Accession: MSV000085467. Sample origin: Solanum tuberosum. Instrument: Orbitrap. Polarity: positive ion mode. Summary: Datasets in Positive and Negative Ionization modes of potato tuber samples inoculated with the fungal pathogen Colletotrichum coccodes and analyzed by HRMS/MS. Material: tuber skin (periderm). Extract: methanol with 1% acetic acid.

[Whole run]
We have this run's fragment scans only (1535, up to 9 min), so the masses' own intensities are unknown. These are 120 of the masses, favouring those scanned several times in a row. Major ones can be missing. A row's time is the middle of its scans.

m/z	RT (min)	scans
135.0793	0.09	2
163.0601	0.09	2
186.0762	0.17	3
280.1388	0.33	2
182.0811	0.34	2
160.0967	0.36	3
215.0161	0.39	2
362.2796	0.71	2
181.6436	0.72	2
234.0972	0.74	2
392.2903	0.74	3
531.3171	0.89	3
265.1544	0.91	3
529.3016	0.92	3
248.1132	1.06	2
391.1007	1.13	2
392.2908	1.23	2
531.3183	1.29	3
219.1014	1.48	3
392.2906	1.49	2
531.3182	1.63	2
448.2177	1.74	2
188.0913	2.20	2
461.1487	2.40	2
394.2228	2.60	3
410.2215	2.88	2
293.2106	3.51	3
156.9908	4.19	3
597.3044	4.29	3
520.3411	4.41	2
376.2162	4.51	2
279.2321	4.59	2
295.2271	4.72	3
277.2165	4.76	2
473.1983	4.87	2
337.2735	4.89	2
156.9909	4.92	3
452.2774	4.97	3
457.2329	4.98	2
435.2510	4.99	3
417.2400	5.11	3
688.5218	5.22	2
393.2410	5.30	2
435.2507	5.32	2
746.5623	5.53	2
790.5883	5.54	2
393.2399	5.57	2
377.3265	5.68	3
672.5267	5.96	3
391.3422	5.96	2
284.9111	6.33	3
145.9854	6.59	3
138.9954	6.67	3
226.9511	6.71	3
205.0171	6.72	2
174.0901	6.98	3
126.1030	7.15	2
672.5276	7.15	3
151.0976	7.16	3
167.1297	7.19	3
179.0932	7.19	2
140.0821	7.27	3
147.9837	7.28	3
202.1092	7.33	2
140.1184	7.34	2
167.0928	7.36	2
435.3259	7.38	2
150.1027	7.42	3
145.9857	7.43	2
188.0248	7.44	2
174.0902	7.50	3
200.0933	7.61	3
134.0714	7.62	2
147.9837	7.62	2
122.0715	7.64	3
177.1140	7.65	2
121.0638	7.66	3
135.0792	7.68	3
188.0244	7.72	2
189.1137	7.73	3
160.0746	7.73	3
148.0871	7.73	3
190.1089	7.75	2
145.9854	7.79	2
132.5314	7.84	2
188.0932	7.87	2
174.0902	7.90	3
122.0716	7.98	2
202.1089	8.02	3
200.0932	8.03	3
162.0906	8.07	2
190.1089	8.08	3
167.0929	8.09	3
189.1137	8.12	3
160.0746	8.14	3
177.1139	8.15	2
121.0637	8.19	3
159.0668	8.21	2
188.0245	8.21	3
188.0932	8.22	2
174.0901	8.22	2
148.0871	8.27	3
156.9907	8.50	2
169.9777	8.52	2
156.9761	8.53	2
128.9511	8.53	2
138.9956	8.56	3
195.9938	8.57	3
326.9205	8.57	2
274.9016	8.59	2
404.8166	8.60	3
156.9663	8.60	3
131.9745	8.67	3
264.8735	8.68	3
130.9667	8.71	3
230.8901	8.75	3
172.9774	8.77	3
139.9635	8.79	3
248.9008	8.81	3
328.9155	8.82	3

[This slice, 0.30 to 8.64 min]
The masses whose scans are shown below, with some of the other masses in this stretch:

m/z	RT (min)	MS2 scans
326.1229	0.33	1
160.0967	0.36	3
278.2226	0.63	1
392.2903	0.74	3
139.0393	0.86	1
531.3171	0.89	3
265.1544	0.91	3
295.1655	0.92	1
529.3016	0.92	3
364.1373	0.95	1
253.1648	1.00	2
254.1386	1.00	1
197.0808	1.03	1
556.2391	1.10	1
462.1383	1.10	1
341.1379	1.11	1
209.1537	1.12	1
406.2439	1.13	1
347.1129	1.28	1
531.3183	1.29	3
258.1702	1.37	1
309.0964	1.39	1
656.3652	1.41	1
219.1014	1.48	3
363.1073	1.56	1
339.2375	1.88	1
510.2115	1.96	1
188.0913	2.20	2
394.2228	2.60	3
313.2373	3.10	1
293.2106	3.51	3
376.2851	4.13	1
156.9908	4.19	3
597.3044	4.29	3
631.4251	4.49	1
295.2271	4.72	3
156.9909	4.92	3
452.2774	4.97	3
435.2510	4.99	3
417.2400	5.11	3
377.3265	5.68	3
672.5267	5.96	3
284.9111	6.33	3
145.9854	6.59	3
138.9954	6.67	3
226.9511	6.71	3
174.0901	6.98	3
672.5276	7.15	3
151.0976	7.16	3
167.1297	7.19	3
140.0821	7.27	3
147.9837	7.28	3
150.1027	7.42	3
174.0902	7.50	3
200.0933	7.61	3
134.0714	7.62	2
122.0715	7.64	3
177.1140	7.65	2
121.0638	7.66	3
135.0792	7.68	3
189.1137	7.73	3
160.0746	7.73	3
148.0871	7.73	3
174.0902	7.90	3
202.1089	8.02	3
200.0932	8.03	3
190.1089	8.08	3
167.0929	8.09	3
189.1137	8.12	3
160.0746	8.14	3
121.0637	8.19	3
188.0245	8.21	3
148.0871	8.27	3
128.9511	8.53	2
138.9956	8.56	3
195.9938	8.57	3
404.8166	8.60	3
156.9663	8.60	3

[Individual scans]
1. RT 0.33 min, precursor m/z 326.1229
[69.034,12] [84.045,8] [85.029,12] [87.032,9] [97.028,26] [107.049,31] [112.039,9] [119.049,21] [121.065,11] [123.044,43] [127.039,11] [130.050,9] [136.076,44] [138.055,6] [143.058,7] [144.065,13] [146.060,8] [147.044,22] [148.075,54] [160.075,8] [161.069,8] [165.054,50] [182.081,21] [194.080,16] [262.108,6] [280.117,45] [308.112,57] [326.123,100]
The ion is C15H20NO7+. Class: Carboxylic acids and derivatives.
Peaks: m/z 69.034 C4H5O+; m/z 84.045 C4H6NO+; m/z 85.029 C4H5O2+; m/z 97.028 C5H5O2+; m/z 107.049 C7H7O+; m/z 112.039 C5H6NO2+; m/z 119.049 C8H7O+; m/z 121.065 C8H9O+; m/z 123.044 C7H7O2+; m/z 127.039 C6H7O3+; m/z 130.050 C5H8NO3+; m/z 136.076 C8H10NO+; m/z 138.055 C7H8NO2+; m/z 144.065 C6H10NO3+; m/z 146.060 C9H8NO+; m/z 147.044 C9H7O2+; m/z 148.075 C9H10NO+; m/z 160.075 C10H10NO+; m/z 165.054 C9H9O3+; m/z 182.081 C9H12NO3+; m/z 262.108 C14H16NO4+; m/z 280.117 C14H18NO5+; m/z 308.112 C15H18NO6+; m/z 326.123 C15H20NO7+ precursor

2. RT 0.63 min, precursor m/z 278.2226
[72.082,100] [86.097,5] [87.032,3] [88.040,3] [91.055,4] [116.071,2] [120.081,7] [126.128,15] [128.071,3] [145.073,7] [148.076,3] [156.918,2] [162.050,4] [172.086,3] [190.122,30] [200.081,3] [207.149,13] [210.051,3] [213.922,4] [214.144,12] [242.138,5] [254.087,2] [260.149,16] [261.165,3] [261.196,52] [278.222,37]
Likely formula C16H27N3O ([M+H]+, ion C16H28N3O+). Class: Benzene and substituted derivatives.
Peaks: m/z 72.082 C4H10N+; m/z 86.097 C5H12N+; m/z 120.081 C8H10N+; m/z 126.128 C8H16N+; m/z 190.122 C12H16NO+; m/z 207.149 C12H19N2O+; m/z 261.196 C16H25N2O+; m/z 278.222 C16H28N3O+ precursor
Candidates for C16H27N3O [M+H]+, with the chance of each: NCCCCNCCCCNC(=O)Cc1ccccc1 (in silico) (0.18); Cc1ccc(C(=O)NCCCCNCCCCN)cc1 (in silico) (0.04); not listed (0.78)

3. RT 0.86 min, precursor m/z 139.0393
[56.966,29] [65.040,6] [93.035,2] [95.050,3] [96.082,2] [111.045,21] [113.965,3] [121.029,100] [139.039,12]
The ion is C7H7O3+.
Peaks: m/z 65.040 C5H5+; m/z 111.045 C6H7O2+; m/z 121.029 C7H5O2+; m/z 139.039 C7H7O3+ precursor

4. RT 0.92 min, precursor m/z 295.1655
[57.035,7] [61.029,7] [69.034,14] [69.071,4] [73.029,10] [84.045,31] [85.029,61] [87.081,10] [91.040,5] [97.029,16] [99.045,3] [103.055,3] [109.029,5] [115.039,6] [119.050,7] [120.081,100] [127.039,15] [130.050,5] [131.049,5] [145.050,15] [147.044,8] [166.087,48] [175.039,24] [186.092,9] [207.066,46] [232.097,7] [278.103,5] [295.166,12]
Level 4: C15H22N2O4 | [M+H]+.
Peaks: m/z 57.035 C3H5O+; m/z 61.029 C2H5O2+; m/z 69.034 C4H5O+; m/z 69.071 C5H9+; m/z 73.029 C3H5O2+; m/z 84.045 C4H6NO+; m/z 85.029 C4H5O2+; m/z 87.081 C5H11O+; m/z 91.040 C3H7O3+; m/z 97.029 C5H5O2+; m/z 109.029 C6H5O2+; m/z 115.039 C5H7O3+; m/z 119.050 C8H7O+; m/z 120.081 C8H10N+; m/z 127.039 C6H7O3+; m/z 130.050 C5H8NO3+; m/z 131.049 C9H7O+; m/z 145.050 C6H9O4+; m/z 147.044 C9H7O2+; m/z 166.087 C9H12NO2+; m/z 186.092 C12H12NO+; m/z 207.066 C11H11O4+; m/z 232.097 C13H14NO3+; m/z 295.166 C15H23N2O4+ precursor

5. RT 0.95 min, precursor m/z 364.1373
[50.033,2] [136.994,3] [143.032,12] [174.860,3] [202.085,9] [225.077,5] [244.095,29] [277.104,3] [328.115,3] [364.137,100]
Likely formula C16H23NO7 ([M+Na]+, ion C16H23NNaO7+).
Peaks: m/z 143.032 C4H8NaO4+; m/z 202.085 C10H13NNaO2+; m/z 225.077 C11H13O5+; m/z 244.095 C12H15NNaO3+; m/z 364.137 C16H23NNaO7+ precursor

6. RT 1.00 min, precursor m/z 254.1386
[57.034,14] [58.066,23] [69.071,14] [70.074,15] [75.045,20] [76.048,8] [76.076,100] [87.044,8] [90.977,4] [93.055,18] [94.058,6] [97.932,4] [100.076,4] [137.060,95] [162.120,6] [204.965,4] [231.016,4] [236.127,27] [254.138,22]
Likely formula C13H19NO4 ([M+H]+, ion C13H20NO4+).
Peaks: m/z 57.034 C3H5O+; m/z 58.066 C3H8N+; m/z 69.071 C5H9+; m/z 75.045 C3H7O2+; m/z 76.076 C3H10NO+; m/z 87.044 C4H7O2+; m/z 93.055 C3H9O3+; m/z 100.076 C5H10NO+; m/z 137.060 C8H9O2+; m/z 236.127 C13H18NO3+; m/z 254.138 C13H20NO4+ precursor
Candidates for C13H19NO4 [M+H]+, with the chance of each: COc1cc(CCC(=O)NCCCO)ccc1O (in silico) (0.20); not listed (0.80)

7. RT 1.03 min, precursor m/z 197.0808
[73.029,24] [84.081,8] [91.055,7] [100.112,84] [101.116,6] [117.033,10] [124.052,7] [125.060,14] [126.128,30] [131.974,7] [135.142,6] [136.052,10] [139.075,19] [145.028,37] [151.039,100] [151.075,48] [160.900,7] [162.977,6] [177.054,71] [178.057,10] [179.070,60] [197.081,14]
Likely formula C10H12O4 ([M+H]+, ion C10H13O4+).
Peaks: m/z 73.029 C3H5O2+; m/z 91.055 C7H7+; m/z 117.033 C8H5O+; m/z 125.060 C7H9O2+; m/z 139.075 C8H11O2+; m/z 145.028 C9H5O2+; m/z 151.039 C8H7O3+; m/z 151.075 C9H11O2+; m/z 179.070 C10H11O3+; m/z 197.081 C10H13O4+ precursor
Candidates for C10H12O4 [M+H]+, with the chance of each: beta-Hydroxypropiovanillone, COc1cc(C(=O)CCO)ccc1O (0.43); not listed (0.57)

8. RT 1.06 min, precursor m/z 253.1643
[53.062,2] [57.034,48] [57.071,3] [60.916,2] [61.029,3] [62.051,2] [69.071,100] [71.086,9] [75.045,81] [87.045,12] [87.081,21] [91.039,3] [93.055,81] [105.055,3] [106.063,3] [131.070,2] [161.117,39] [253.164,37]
Likely formula C11H24O6 ([M+H]+, ion C11H25O6+).
Peaks: m/z 57.034 C3H5O+; m/z 69.071 C5H9+; m/z 71.086 C5H11+; m/z 75.045 C3H7O2+; m/z 87.045 C4H7O2+; m/z 87.081 C5H11O+; m/z 93.055 C3H9O3+; m/z 161.117 C8H17O3+; m/z 253.164 C11H25O6+ precursor
Candidates for C11H24O6 [M+H]+, with the chance of each: CC(C)(COCC(O)CO)COCC(O)CO (0.18); 3-[5-(2,3-dihydroxypropoxy)pentoxy]propane-1,2-diol, OCC(O)COCCCCCOCC(O)CO (0.13); 3-[2-(2,3-dihydroxypropoxymethyl)butoxy]propane-1,2-diol, CCC(COCC(O)CO)COCC(O)CO (0.07); not listed (0.62)

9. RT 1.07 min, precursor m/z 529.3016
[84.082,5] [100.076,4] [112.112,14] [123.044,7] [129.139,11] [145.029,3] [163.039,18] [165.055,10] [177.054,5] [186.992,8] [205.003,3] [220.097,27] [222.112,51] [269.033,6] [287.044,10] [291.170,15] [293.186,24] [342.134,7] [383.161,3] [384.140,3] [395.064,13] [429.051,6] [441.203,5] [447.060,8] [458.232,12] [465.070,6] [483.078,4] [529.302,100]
Likely formula C28H40N4O6 ([M+H]+, ion C28H41N4O6+).
Peaks: m/z 84.082 C5H10N+; m/z 100.076 C5H10NO+; m/z 112.112 C7H14N+; m/z 123.044 C7H7O2+; m/z 129.139 C7H17N2+; m/z 145.029 C9H5O2+; m/z 163.039 C9H7O3+; m/z 165.055 C9H9O3+; m/z 220.097 C12H14NO3+; m/z 222.112 C12H16NO3+; m/z 287.044 C14H9NO6+•; m/z 291.170 C16H23N2O3+; m/z 293.186 C16H25N2O3+; m/z 342.134 C19H20NO5+; m/z 383.161 C21H23N2O5+; m/z 441.203 C24H29N2O6+; m/z 529.302 C28H41N4O6+ precursor
Candidates for C28H40N4O6 [M+H]+, with the chance of each: O=C(C=Cc1ccc(O)c(O)c1)NCCCNCCCCNCCCNC(=O)CCc1ccc(O)c(O)c1 (in silico) (0.13); NCCCN(CCCCNCCCNC(=O)CCc1ccc(O)c(O)c1)C(=O)C=Cc1ccc(O)c(O)c1 (in silico) (0.06); NCCCNCCCCN(CCCNC(=O)C=Cc1ccc(O)c(O)c1)C(=O)CCc1ccc(O)c(O)c1 (in silico) (0.03); not listed (0.78)

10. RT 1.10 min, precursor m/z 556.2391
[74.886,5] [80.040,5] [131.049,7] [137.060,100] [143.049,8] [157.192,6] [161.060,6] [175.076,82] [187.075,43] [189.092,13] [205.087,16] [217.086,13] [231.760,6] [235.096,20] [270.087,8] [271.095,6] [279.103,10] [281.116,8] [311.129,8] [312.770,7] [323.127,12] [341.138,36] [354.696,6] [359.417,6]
Level 3: C26H34O12 | [M+NH4]+ | C1(Oc2ccc(C3OCC(C(O)c4ccc(O)c(OC)c4)C3CO)cc2OC)OC(CO)C(O)C(O)C1O or isomer Could also be olivil 4-O-glucopyranoside (COc1cc(CC2(O)COC(c3ccc(OC4OC(CO)C(O)C(O)C4O)c(OC)c3)C2CO)ccc1O).
Peaks: m/z 137.060 C8H9O2+; m/z 175.076 C11H11O2+; m/z 187.075 C12H11O2+; m/z 189.092 C12H13O2+; m/z 205.087 C12H13O3+; m/z 217.086 C13H13O3+; m/z 279.103 C18H15O3+

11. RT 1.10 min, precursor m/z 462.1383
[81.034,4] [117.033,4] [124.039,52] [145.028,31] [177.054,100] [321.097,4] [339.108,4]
Likely formula C22H23NO10 ([M+H]+, ion C22H24NO10+).
Peaks: m/z 81.034 C5H5O+; m/z 124.039 C6H6NO2+; m/z 145.028 C9H5O2+; m/z 177.054 C10H9O3+; m/z 339.108 C16H19O8+
Candidates for C22H23NO10 [M+H]+, with the chance of each: COc1cc(C=CC(=O)OCC2OC(OC(=O)c3cccnc3)C(O)C(O)C2O)ccc1O (in silico) (0.10); COc1cc(C=CC(=O)OCC2OC([n+]3cccc(C(=O)[O-])c3)C(O)C(O)C2O)ccc1O (in silico) (0.06); not listed (0.84)

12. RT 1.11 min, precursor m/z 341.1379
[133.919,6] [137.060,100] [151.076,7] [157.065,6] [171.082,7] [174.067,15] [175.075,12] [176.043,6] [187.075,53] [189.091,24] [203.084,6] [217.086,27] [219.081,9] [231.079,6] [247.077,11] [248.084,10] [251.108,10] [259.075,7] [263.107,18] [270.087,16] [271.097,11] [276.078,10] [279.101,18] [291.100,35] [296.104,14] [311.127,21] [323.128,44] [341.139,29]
The ion is C20H21O5+.
Peaks: m/z 137.060 C8H9O2+; m/z 151.076 C9H11O2+; m/z 157.065 C11H9O+; m/z 171.082 C12H11O+; m/z 174.067 C11H10O2+•; m/z 175.075 C11H11O2+; m/z 187.075 C12H11O2+; m/z 189.091 C12H13O2+; m/z 217.086 C13H13O3+; m/z 219.081 C16H11O+; m/z 247.077 C17H11O2+; m/z 251.108 C17H15O2+; m/z 259.075 C18H11O2+; m/z 263.107 C18H15O2+; m/z 271.097 C16H15O4+; m/z 279.101 C18H15O3+; m/z 296.104 C18H16O4+•; m/z 311.127 C19H19O4+; m/z 323.128 C20H19O4+; m/z 341.139 C20H21O5+ precursor

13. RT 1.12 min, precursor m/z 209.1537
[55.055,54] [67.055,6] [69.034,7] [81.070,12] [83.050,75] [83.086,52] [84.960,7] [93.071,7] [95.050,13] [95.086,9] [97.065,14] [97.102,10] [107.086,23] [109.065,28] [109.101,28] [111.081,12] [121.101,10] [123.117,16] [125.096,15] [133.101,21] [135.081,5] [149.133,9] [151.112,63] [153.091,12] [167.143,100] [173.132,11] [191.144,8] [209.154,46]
The ion is C13H21O2+.
Peaks: m/z 55.055 C4H7+; m/z 67.055 C5H7+; m/z 69.034 C4H5O+; m/z 81.070 C6H9+; m/z 83.050 C5H7O+; m/z 83.086 C6H11+; m/z 93.071 C7H9+; m/z 95.050 C6H7O+; m/z 95.086 C7H11+; m/z 97.065 C6H9O+; m/z 97.102 C7H13+; m/z 107.086 C8H11+; m/z 109.065 C7H9O+; m/z 109.101 C8H13+; m/z 111.081 C7H11O+; m/z 121.101 C9H13+; m/z 123.117 C9H15+; m/z 125.096 C8H13O+; m/z 133.101 C10H13+; m/z 135.081 C9H11O+; m/z 149.133 C11H17+; m/z 151.112 C10H15O+; m/z 153.091 C9H13O2+; m/z 167.143 C11H19O+; m/z 173.132 C13H17+; m/z 191.144 C13H19O+; m/z 209.154 C13H21O2+ precursor

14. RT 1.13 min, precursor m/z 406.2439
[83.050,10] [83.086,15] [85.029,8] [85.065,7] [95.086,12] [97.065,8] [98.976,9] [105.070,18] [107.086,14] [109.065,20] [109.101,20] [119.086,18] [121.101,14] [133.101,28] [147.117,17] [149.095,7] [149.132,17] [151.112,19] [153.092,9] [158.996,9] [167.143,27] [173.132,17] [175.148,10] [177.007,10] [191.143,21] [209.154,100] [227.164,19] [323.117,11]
Likely formula C19H32O8 ([M+NH4]+, ion C19H36NO8+). Class: Prenol lipids.
Peaks: m/z 83.050 C5H7O+; m/z 83.086 C6H11+; m/z 85.029 C4H5O2+; m/z 85.065 C5H9O+; m/z 95.086 C7H11+; m/z 97.065 C6H9O+; m/z 105.070 C8H9+; m/z 107.086 C8H11+; m/z 109.065 C7H9O+; m/z 109.101 C8H13+; m/z 119.086 C9H11+; m/z 121.101 C9H13+; m/z 133.101 C10H13+; m/z 147.117 C11H15+; m/z 149.132 C11H17+; m/z 151.112 C10H15O+; m/z 153.092 C9H13O2+; m/z 167.143 C11H19O+; m/z 173.132 C13H17+; m/z 175.148 C13H19+; m/z 191.143 C13H19O+; m/z 209.154 C13H21O2+; m/z 227.164 C13H23O3+

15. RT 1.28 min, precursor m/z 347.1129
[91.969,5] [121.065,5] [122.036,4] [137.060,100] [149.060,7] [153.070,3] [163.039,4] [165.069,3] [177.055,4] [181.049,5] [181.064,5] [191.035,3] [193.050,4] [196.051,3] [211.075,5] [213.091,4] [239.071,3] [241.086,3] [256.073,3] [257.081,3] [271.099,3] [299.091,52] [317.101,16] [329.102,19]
The ion is C18H19O7+.
Peaks: m/z 121.065 C8H9O+; m/z 137.060 C8H9O2+; m/z 149.060 C9H9O2+; m/z 163.039 C9H7O3+; m/z 181.049 C9H9O4+; m/z 181.064 C13H9O+; m/z 211.075 C14H11O2+; m/z 213.091 C14H13O2+; m/z 299.091 C17H15O5+; m/z 317.101 C17H17O6+; m/z 329.102 C18H17O6+

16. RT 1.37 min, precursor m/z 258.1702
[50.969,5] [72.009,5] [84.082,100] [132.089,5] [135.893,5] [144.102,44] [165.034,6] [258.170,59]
Likely formula C13H23NO4 ([M+H]+, ion C13H24NO4+).
Peaks: m/z 72.009 C2H2NO2+; m/z 84.082 C5H10N+; m/z 144.102 C7H14NO2+; m/z 258.170 C13H24NO4+ precursor
Candidates for C13H23NO4 [M+H]+, with the chance of each: C=C(C)CC(NC(=O)C(O)CC(C)C)C(=O)OC (0.09); COC(=O)C(CC1CC1)NC(=O)C(O)CC(C)C (0.03); not listed (0.88)

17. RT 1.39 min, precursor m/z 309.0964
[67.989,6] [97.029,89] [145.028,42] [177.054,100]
The ion is C15H17O7+.
Peaks: m/z 97.029 C5H5O2+; m/z 145.028 C9H5O2+; m/z 177.054 C10H9O3+
Candidates, with the chance of each: 5-O-(trans-feruloyl)-arabinofuranose, COc1cc(C=CC(=O)OCC2OC(O)C(O)C2O)ccc1O as [M+H-H2O]+ (0.21); COc1cc(C=CC(=O)OCC2OC(=O)CC2O)ccc1O as [M+H]+ (0.04); not listed (0.75)

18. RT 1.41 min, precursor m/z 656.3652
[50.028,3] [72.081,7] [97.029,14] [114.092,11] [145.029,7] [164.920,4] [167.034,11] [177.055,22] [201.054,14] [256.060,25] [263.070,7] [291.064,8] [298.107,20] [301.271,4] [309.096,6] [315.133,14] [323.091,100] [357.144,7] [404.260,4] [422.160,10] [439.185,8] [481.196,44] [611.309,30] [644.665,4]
Neutral losses: C2H7N to 611.309. Fragments with one fitting formula: 97.029 C5H5O2+, 72.081 C4H10N+. Candidate ion formulas, none certain: C33H54NO12+ 0.26. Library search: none.

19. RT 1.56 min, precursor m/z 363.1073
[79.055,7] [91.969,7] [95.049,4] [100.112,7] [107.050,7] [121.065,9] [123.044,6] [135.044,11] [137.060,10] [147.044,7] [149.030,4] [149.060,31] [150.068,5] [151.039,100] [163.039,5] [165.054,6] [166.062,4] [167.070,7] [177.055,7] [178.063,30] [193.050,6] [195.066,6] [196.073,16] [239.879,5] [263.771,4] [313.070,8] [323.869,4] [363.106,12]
Likely formula C18H18O8 ([M+H]+, ion C18H19O8+).
Peaks: m/z 79.055 C6H7+; m/z 95.049 C6H7O+; m/z 107.050 C7H7O+; m/z 121.065 C8H9O+; m/z 123.044 C7H7O2+; m/z 135.044 C8H7O2+; m/z 137.060 C8H9O2+; m/z 147.044 C9H7O2+; m/z 149.060 C9H9O2+; m/z 151.039 C8H7O3+; m/z 163.039 C9H7O3+; m/z 165.054 C9H9O3+; m/z 167.070 C9H11O3+; m/z 177.055 C10H9O3+; m/z 178.063 C10H10O3+•; m/z 193.050 C10H9O4+; m/z 195.066 C10H11O4+; m/z 196.073 C10H12O4+•; m/z 313.070 C17H13O6+; m/z 363.106 C18H19O8+ precursor
Candidates for C18H18O8 [M+H]+, with the chance of each: COc1cc(C(=O)C(CO)Oc2ccc(C(=O)O)cc2OC)ccc1O (in silico) (0.18); not listed (0.82)

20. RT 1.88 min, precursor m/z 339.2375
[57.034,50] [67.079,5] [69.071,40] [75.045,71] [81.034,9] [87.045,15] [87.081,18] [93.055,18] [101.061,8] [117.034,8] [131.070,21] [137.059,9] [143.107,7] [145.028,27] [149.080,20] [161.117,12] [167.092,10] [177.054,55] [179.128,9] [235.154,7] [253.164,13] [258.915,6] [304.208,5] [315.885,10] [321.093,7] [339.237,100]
Likely formula C16H34O7 ([M+H]+, ion C16H35O7+).
Peaks: m/z 57.034 C3H5O+; m/z 69.071 C5H9+; m/z 75.045 C3H7O2+; m/z 81.034 C5H5O+; m/z 87.045 C4H7O2+; m/z 87.081 C5H11O+; m/z 93.055 C3H9O3+; m/z 101.061 C5H9O2+; m/z 117.034 C8H5O+; m/z 131.070 C6H11O3+; m/z 137.059 C8H9O2+; m/z 143.107 C8H15O2+; m/z 149.080 C6H13O4+; m/z 161.117 C8H17O3+; m/z 167.092 C6H15O5+; m/z 179.128 C8H19O4+; m/z 235.154 C11H23O5+; m/z 253.164 C11H25O6+; m/z 339.237 C16H35O7+ precursor

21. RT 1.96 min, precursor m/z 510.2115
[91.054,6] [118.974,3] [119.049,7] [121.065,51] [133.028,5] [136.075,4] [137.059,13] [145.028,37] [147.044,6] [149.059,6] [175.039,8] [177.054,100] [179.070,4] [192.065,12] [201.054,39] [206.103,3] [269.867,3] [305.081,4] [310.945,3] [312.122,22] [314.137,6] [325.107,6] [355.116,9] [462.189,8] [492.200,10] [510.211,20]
The ion is C28H32NO8+. Class: Lignan glycosides.
Peaks: m/z 91.054 C7H7+; m/z 119.049 C8H7O+; m/z 121.065 C8H9O+; m/z 133.028 C8H5O2+; m/z 137.059 C8H9O2+; m/z 145.028 C9H5O2+; m/z 147.044 C9H7O2+; m/z 175.039 C10H7O3+; m/z 177.054 C10H9O3+; m/z 305.081 C19H13O4+; m/z 325.107 C19H17O5+; m/z 510.211 C28H32NO8+ precursor

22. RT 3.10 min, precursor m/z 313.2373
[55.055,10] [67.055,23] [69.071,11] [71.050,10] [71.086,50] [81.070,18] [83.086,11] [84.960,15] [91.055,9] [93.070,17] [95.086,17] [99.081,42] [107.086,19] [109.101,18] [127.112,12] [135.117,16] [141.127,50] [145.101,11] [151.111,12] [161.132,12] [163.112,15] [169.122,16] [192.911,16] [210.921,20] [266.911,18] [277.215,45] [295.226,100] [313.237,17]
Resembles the [M+H]+ spectrum of FA 18:2;O (m/z 297.2424); the precursor differs by +O. (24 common, 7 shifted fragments) Likely C18H32O4, observed as [M+H]+. The formula is firmer than the structure.
Peaks: m/z 55.055 C4H7+; m/z 67.055 C5H7+; m/z 69.071 C5H9+; m/z 71.050 C4H7O+; m/z 71.086 C5H11+; m/z 81.070 C6H9+; m/z 83.086 C6H11+; m/z 91.055 C7H7+; m/z 93.070 C7H9+; m/z 95.086 C7H11+; m/z 99.081 C6H11O+; m/z 107.086 C8H11+; m/z 109.101 C8H13+; m/z 127.112 C8H15O+; m/z 135.117 C10H15+; m/z 145.101 C11H13+; m/z 151.111 C10H15O+; m/z 163.112 C11H15O+; m/z 169.122 C10H17O2+; m/z 277.215 C18H29O2+; m/z 295.226 C18H31O3+; m/z 313.237 C18H33O4+ precursor

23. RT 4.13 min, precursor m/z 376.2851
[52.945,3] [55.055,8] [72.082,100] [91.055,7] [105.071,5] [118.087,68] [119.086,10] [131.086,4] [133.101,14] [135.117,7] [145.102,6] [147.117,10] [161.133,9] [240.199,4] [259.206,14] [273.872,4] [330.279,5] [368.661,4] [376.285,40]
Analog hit: FA 18:2 amide of norvaline | [M+H]+ | delta -4.0313 | -H4. (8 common, 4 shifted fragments) Ion C23H38NO3+, neutral C23H37NO3. Reads as four fewer hydrogens (two more double bonds or rings). The formula is firmer than the structure.
Peaks: m/z 55.055 C4H7+; m/z 72.082 C4H10N+; m/z 91.055 C7H7+; m/z 105.071 C8H9+; m/z 118.087 C5H12NO2+; m/z 119.086 C9H11+; m/z 131.086 C10H11+; m/z 133.101 C10H13+; m/z 135.117 C10H15+; m/z 145.102 C11H13+; m/z 147.117 C11H15+; m/z 161.133 C12H17+; m/z 259.206 C18H27O+; m/z 330.279 C22H36NO+; m/z 376.285 C23H38NO3+ precursor

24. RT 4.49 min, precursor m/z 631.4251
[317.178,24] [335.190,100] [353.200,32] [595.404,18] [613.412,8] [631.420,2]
Formula C34H62O8S ([M+H]+), rings plus double bonds: 4. No structure assigned.
Peaks: m/z 317.178 C16H29O4S+; m/z 335.190 C16H31O5S+; m/z 353.200 C16H33O6S+; m/z 595.404 C34H59O6S+; m/z 613.412 C34H61O7S+; m/z 631.420 C34H63O8S+ precursor

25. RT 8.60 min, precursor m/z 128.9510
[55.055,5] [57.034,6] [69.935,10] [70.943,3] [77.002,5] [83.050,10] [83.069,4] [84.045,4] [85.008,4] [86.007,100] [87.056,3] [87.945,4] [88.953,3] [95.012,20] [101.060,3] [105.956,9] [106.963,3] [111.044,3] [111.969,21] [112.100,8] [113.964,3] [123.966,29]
Ion formula probably C2H3Cl2O2+. The call may need more than this one scan. Some main peaks are unassigned, so the spectrum may be mixed.

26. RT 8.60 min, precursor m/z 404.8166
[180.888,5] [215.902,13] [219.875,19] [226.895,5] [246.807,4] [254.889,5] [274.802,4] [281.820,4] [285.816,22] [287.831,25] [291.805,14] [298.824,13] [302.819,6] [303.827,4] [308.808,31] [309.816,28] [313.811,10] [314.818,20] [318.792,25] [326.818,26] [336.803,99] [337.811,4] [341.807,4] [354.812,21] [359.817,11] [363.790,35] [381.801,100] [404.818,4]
Likely inorganic or metal-containing ion.

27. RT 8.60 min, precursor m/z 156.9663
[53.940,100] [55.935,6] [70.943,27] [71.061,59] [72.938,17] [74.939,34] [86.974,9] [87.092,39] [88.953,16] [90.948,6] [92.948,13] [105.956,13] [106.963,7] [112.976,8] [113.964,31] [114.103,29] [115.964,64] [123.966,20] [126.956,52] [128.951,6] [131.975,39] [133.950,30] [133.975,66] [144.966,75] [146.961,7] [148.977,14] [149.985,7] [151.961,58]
Likely inorganic or metal-containing ion.

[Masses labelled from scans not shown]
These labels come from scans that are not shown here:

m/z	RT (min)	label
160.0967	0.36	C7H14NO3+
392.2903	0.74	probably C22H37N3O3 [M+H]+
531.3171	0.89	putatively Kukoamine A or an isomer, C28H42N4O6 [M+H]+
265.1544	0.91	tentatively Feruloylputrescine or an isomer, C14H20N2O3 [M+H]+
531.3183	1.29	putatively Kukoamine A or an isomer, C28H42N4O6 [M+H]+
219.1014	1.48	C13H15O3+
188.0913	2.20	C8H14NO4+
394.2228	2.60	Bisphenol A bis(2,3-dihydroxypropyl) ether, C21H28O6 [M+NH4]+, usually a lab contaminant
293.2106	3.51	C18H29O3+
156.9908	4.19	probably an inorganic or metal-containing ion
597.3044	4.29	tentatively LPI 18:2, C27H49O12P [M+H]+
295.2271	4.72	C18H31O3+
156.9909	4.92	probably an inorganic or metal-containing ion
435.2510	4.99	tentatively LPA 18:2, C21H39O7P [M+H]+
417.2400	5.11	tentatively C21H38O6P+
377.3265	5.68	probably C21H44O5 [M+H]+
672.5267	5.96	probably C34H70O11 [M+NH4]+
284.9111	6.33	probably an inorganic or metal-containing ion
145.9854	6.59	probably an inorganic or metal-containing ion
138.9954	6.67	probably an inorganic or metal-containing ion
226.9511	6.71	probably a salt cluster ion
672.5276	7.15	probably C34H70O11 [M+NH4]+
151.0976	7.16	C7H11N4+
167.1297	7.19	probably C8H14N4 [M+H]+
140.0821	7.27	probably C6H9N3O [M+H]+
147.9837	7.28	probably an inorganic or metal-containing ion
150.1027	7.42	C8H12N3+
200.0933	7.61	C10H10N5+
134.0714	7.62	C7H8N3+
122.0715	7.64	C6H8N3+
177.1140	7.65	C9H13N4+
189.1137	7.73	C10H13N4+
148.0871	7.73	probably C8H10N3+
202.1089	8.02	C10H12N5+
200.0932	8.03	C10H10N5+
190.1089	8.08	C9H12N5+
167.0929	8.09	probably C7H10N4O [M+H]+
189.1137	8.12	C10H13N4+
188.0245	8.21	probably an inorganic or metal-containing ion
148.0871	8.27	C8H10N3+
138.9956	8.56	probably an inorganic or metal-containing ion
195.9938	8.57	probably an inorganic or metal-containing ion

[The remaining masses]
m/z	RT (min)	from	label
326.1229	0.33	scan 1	C15H20NO7+
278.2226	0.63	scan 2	probably C16H27N3O [M+H]+
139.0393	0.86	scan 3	C7H7O3+
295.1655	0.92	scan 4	probably C15H22N2O4 [M+H]+
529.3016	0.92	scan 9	probably C28H40N4O6 [M+H]+
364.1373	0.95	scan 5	probably C16H23NO7 [M+Na]+
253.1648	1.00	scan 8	probably C11H24O6 [M+H]+
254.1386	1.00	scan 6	probably C13H19NO4 [M+H]+
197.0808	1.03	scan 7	probably C10H12O4 [M+H]+
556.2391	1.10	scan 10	tentatively COc1cc(C(O)C2COC(c3ccc(OC4OC(CO)C(O)C(O)C4O)c(OC)c3)C2CO)ccc1O or an isomer, C26H34O12 [M+NH4]+
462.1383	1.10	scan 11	probably C22H23NO10 [M+H]+
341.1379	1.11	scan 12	C20H21O5+
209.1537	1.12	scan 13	C13H21O2+
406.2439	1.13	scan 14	probably C19H32O8 [M+NH4]+
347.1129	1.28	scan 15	C18H19O7+
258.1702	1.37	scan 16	probably C13H23NO4 [M+H]+
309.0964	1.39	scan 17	C15H17O7+
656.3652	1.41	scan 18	unlabelled
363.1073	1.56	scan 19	probably C18H18O8 [M+H]+
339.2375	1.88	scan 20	probably C16H34O7 [M+H]+
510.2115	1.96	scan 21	C28H32NO8+
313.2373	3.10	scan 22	probably C18H32O4 [M+H]+
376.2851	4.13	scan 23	probably C23H37NO3 [M+H]+
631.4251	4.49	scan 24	probably C34H62O8S [M+H]+
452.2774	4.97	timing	probably [M+NH4]+ of the molecule that gives 435.2510 (tentatively LPA 18:2)
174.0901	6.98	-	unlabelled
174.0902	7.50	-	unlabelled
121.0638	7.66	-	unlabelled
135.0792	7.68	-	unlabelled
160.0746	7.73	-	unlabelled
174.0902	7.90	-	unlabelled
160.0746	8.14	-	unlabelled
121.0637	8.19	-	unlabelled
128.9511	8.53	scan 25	tentatively C2H3Cl2O2+ (the spectrum may be mixed)
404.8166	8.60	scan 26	probably an inorganic or metal-containing ion
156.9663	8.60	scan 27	probably an inorganic or metal-containing ion

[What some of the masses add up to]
- At 4.99 min, 2 masses probably come from one molecule, tentatively LPA 18:2 (C21H39O7P): 435.2510 [M+H]+ and 452.2774 [M+NH4]+.